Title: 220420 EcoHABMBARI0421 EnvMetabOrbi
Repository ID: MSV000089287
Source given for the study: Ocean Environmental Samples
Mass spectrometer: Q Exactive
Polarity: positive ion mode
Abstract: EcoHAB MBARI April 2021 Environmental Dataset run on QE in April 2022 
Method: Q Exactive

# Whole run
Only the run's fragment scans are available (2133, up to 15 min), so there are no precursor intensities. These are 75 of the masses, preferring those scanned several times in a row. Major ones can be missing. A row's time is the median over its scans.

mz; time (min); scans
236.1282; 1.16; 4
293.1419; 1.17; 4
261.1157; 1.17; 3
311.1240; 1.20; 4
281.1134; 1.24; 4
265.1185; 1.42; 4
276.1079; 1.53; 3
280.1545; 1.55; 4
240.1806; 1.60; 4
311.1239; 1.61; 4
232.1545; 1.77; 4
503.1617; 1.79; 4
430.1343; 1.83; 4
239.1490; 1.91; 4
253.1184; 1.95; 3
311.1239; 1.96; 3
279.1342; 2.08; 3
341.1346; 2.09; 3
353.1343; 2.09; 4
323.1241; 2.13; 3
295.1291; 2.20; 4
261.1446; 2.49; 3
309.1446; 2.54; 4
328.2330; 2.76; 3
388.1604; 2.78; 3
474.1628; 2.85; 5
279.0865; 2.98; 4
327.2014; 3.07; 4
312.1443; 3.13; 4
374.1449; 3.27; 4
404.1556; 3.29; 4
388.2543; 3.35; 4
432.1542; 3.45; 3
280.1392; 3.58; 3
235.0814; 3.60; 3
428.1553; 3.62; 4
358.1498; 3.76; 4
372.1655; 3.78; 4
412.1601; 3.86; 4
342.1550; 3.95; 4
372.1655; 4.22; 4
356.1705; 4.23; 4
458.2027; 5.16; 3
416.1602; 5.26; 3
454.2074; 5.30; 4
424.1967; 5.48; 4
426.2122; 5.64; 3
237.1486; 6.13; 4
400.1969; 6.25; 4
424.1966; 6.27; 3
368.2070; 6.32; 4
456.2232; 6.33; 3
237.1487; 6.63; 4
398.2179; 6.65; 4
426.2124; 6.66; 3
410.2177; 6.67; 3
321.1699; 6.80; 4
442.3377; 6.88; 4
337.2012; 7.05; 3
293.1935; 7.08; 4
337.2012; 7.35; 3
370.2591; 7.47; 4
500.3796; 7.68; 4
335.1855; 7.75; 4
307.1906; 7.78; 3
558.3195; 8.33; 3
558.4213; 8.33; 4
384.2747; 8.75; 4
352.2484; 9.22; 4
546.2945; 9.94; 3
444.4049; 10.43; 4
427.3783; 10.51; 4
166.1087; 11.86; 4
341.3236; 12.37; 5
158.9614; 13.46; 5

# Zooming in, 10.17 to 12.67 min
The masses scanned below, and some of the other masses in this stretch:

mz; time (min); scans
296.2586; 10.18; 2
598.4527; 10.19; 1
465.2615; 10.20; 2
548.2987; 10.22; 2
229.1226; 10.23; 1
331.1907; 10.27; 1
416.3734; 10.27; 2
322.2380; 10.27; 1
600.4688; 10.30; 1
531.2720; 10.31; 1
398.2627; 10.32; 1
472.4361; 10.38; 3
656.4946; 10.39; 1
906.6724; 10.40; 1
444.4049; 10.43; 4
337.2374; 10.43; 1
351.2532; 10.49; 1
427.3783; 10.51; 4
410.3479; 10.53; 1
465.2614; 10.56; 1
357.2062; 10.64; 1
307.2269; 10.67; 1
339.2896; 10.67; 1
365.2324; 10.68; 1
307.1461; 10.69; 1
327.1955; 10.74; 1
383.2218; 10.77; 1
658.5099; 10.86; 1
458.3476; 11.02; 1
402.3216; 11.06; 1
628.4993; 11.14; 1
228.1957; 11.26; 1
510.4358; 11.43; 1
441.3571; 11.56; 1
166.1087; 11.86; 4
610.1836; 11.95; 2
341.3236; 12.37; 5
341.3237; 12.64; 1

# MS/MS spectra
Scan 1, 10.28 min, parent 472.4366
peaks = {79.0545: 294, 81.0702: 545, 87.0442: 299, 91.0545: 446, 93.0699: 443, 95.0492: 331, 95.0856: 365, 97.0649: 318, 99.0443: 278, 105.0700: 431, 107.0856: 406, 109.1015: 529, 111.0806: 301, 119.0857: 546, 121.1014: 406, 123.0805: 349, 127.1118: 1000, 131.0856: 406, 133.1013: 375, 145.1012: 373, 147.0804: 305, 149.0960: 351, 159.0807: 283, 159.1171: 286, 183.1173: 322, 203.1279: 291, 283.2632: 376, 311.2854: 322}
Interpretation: Ion C28H58NO4+, likely [M+NH4]+ of C28H54O4; structure open. A better scan would help confirm this.
Structure candidates for C28H54O4 [M+NH4]+, most likely first: 10-O-decyl 1-O-octyl decanedioate, CCCCCCCCCCOC(=O)CCCCCCCCC(=O)OCCCCCCCC, p=0.24; 10-octadecoxy-10-oxodecanoic acid, CCCCCCCCCCCCCCCCCCOC(=O)CCCCCCCCC(=O)O, p=0.05; dinonyl decanedioate, CCCCCCCCCOC(=O)CCCCCCCCC(=O)OCCCCCCCCC, p=0.04; bis(7-methyloctyl) decanedioate, CC(C)CCCCCCOC(=O)CCCCCCCCC(=O)OCCCCCCC(C)C, p=0.03; not listed, p=0.64

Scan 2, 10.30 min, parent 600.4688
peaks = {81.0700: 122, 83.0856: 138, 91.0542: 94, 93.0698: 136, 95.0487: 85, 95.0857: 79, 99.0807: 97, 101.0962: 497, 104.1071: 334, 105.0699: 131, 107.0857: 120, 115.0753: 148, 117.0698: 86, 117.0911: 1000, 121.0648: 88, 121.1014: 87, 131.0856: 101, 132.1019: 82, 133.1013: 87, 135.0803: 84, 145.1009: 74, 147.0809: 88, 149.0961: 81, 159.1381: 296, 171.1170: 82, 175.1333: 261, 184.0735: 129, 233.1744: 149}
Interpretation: Small ions: 159.1381 C9H19O2+, 117.0911 C6H13O2+, 115.0753 C6H11O2+, 104.1071 C5H14NO+, 101.0962 C6H13O+. Commonly read as 104.1071 (choline), though other structures fit.

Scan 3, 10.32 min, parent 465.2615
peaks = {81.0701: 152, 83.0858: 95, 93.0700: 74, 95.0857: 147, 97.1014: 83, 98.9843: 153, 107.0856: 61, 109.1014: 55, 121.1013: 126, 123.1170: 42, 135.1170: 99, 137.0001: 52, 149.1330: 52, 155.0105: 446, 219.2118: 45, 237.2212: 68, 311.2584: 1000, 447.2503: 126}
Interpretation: Mass differences fit H2O to 447.2503. Ion formula probably C22H42O8P+.

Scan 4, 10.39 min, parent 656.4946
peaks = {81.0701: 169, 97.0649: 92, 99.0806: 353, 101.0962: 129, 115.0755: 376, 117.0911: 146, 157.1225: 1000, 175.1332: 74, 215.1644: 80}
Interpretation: Peaks explained: 157.1225 C9H17O2+, 115.0755 C6H11O2+, 99.0806 C6H11O+. Ion C33H70NO11+, likely [M+NH4]+ of C33H66O11; structure open.
Structure candidates for C33H66O11 [M+NH4]+, most likely first: C=CCOCC(C)OCC(C)OCC(C)OCC(C)OCC(C)OCC(C)OCC(C)OCC(C)OCC(C)OCC(C)O (in silico), p=0.07; C=CCOC(C)COC(C)COC(C)COC(C)COC(C)COC(C)COC(C)COC(C)COC(C)COC(C)CO (in silico), p=0.04; not listed, p=0.89

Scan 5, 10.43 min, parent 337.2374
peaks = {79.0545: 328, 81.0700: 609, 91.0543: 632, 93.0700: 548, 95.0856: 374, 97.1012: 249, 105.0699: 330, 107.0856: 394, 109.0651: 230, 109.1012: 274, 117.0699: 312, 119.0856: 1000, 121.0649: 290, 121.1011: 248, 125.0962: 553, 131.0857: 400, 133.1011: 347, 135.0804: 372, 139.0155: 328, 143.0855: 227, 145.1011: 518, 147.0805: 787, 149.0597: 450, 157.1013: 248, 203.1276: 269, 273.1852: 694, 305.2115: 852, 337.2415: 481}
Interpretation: Mass differences fit CH4O to 305.2115. Fragment formulas: 305.2115 C19H29O3+, 273.1852 C18H25O2+, 147.0805 C10H11O+, 119.0856 C9H11+. Ion C20H33O4+, likely [M+H]+ of C20H32O4; structure open.
Structure candidates for C20H32O4 [M+H]+, most likely first: methyl 16-methoxy-9-oxooctadeca-10,12,14-trienoate, CCC(C=CC=CC=CC(=O)CCCCCCCC(=O)OC)OC, p=0.24; not listed, p=0.76

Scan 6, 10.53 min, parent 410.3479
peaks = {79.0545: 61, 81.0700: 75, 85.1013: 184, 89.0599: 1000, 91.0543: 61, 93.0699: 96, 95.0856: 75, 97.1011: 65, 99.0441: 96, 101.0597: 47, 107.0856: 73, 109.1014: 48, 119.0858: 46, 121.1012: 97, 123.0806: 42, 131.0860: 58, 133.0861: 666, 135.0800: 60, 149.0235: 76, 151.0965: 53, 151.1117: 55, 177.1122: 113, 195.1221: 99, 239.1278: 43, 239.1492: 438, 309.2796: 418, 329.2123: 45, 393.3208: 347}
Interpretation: Assigned ions: 309.2796 C20H37O2+, 239.1492 C10H23O6+. Ion C21H48NO6+, likely [M+NH4]+ of C21H44O6; structure open.
Structure candidates for C21H44O6 [M+NH4]+, most likely first: 2-[2-[2-[2-(2-undecoxyethoxy)ethoxy]ethoxy]ethoxy]ethanol, CCCCCCCCCCCOCCOCCOCCOCCOCCO, p=0.22; CCCCCCCCCC(C)OCCOCCOCCOCCOCCO, p=0.13; not listed, p=0.65

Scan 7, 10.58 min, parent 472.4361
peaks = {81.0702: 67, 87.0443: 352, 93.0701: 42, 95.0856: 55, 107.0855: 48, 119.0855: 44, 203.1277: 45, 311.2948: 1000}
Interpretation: Assigned product ions: 311.2948 C20H39O2+, 87.0443 C4H7O2+, 81.0702 C6H9+. Composition C28H58NO4+; not identified further.

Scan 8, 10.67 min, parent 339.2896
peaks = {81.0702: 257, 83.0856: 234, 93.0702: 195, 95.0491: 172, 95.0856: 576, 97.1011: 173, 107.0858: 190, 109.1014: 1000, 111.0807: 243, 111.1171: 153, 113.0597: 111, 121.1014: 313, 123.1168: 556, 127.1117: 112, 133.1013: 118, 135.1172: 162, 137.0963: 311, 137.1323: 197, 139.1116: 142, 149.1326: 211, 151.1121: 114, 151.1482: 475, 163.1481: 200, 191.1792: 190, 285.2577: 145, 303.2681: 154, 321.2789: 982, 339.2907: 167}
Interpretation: Fragments: 321.2789 C21H37O2+, 151.1482 C11H19+, 123.1168 C9H15+, 121.1014 C9H13+, 109.1014 C8H13+, 95.0856 C7H11+. Level 3: related to FA 20:2, with +CH2O (+30.0106 Da). That gives C21H38O3 ([M+H]+). The scaffold is a hypothesis.

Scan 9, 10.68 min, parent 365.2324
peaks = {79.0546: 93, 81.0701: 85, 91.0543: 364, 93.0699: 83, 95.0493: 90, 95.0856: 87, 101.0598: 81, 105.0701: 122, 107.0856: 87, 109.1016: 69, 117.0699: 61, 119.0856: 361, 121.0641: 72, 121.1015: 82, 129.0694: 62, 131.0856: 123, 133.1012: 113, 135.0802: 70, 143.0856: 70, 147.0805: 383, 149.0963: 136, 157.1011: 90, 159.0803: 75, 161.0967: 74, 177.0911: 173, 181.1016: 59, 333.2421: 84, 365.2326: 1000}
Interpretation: Assigned ions: 147.0805 C10H11O+, 119.0856 C9H11+, 91.0543 C7H7+. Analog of 7-hydroxy-1,4a-dimethyl-9-oxo-7-propan-2-yl-2,3,4,4b,5,6,10,10a-octahydrophenanthrene-1-carboxylic acid (CC(C)C1(O)C=C2C(=O)CC3C(C)(C(=O)O)CCCC3(C)C2CC1); mass difference +30.0106, +CH2O. So [M+H]+ of C21H32O5. Treat the relationship as a lead only.

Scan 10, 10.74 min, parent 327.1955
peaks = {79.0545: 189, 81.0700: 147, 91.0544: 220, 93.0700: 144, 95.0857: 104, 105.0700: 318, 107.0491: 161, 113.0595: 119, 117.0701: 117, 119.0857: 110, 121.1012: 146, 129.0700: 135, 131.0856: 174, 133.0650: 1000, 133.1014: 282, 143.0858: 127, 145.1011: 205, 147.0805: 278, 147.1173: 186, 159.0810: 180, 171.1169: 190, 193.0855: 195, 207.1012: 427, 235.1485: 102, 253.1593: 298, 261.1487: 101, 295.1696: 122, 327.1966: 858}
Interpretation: Composition C21H27O3+; not identified further.

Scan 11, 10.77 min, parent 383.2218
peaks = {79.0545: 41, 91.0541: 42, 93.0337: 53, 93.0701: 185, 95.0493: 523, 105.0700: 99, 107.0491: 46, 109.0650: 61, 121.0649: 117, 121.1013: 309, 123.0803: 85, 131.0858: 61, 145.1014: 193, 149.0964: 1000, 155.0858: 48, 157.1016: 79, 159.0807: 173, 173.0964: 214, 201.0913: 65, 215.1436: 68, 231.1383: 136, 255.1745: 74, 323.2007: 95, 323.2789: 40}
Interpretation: Fragments: 149.0964 C10H13O+, 121.1013 C9H13+, 95.0493 C6H7O+. Composition C24H31O4+; not identified further.

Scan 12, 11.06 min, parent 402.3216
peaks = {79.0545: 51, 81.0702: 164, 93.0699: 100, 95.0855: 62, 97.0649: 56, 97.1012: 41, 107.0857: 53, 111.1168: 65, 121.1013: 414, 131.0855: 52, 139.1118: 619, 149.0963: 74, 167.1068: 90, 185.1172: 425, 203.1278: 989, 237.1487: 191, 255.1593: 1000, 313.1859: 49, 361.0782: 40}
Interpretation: Assigned ions: 203.1278 C10H19O4+, 185.1172 C10H17O3+, 139.1118 C9H15O+. Ion C22H44NO5+, likely [M+NH4]+ of C22H40O5; structure open.

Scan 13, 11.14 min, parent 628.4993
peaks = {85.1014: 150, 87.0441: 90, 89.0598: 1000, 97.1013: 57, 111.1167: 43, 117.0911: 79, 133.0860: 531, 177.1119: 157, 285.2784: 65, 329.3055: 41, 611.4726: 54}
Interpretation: Fragments: 133.0860 C6H13O3+, 89.0598 C4H9O2+. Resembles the [M+NH4]+ spectrum of Polidocanol (CCCCCCCCCCCCOCCOCCOCCOCCOCCOCCOCCOCCOCCO, m/z 600.4681); the precursor differs by +C2H4. Ion C32H70NO10+, neutral C32H66O10. Reads as C2H4 more (chain two carbons longer, or two methyls). The link is tentative.

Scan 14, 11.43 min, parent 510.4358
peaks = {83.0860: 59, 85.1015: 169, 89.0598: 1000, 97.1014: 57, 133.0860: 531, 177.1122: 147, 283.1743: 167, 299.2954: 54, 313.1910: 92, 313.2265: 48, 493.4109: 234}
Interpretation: Peaks explained: 493.4109 C27H57O7+, 85.1015 C6H13+, 83.0860 C6H11+. Ion C27H60NO7+, likely [M+NH4]+ of C27H56O7; structure open.
Structure candidates for C27H56O7 [M+NH4]+, most likely first: CCCCCCCCCCCCCCCOCCOCCOCCOCCOCCOCCO, p=0.50; not listed, p=0.50

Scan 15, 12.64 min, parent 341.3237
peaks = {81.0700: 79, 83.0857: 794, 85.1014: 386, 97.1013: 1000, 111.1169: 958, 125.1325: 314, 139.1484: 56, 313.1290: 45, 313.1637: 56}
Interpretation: Peaks explained: 125.1325 C9H17+, 111.1169 C8H15+, 97.1013 C7H13+, 85.1014 C6H13+, 83.0857 C6H11+, 81.0700 C6H9+. Ion C22H45S+, likely [M+H]+ of C22H44S; structure open.

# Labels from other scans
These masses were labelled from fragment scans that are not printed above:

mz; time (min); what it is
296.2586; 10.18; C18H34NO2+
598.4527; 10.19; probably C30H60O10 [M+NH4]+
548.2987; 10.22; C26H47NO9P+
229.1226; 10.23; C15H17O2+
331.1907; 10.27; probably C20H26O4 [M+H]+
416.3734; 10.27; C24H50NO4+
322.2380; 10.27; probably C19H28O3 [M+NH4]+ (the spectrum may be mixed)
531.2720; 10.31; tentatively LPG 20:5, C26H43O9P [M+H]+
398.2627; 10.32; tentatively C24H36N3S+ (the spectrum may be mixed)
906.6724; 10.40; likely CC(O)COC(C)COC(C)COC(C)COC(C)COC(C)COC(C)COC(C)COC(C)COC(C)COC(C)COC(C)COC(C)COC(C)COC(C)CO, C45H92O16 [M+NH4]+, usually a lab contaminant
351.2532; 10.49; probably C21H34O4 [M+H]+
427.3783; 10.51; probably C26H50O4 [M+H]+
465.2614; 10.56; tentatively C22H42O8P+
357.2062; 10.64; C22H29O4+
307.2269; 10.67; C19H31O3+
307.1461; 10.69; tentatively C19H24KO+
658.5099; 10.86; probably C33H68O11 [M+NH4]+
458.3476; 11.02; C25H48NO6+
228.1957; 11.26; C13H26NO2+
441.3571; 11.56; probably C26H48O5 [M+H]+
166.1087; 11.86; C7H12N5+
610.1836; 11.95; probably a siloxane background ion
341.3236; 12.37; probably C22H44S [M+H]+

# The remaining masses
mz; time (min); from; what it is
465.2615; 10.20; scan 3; tentatively C22H42O8P+
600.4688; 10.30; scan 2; no label
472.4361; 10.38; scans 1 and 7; probably C28H54O4 [M+NH4]+
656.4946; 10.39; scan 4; probably C33H66O11 [M+NH4]+
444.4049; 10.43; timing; probably [M+NH4]+ of the molecule that gives 427.3783 (C26H50O4)
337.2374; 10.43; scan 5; probably C20H32O4 [M+H]+
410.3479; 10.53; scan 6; probably C21H44O6 [M+NH4]+
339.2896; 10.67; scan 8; probably C21H38O3 [M+H]+
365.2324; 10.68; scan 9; probably C21H32O5 [M+H]+
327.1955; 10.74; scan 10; C21H27O3+
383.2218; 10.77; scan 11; C24H31O4+
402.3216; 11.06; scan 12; probably C22H40O5 [M+NH4]+
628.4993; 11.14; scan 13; probably C32H66O10 [M+NH4]+
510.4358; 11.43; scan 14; probably C27H56O7 [M+NH4]+
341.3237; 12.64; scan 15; probably C22H44S [M+H]+

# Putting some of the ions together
- At 10.51 min, 2 masses probably come from one molecule, C26H50O4: 427.3783 [M+H]+ and 444.4049 [M+NH4]+.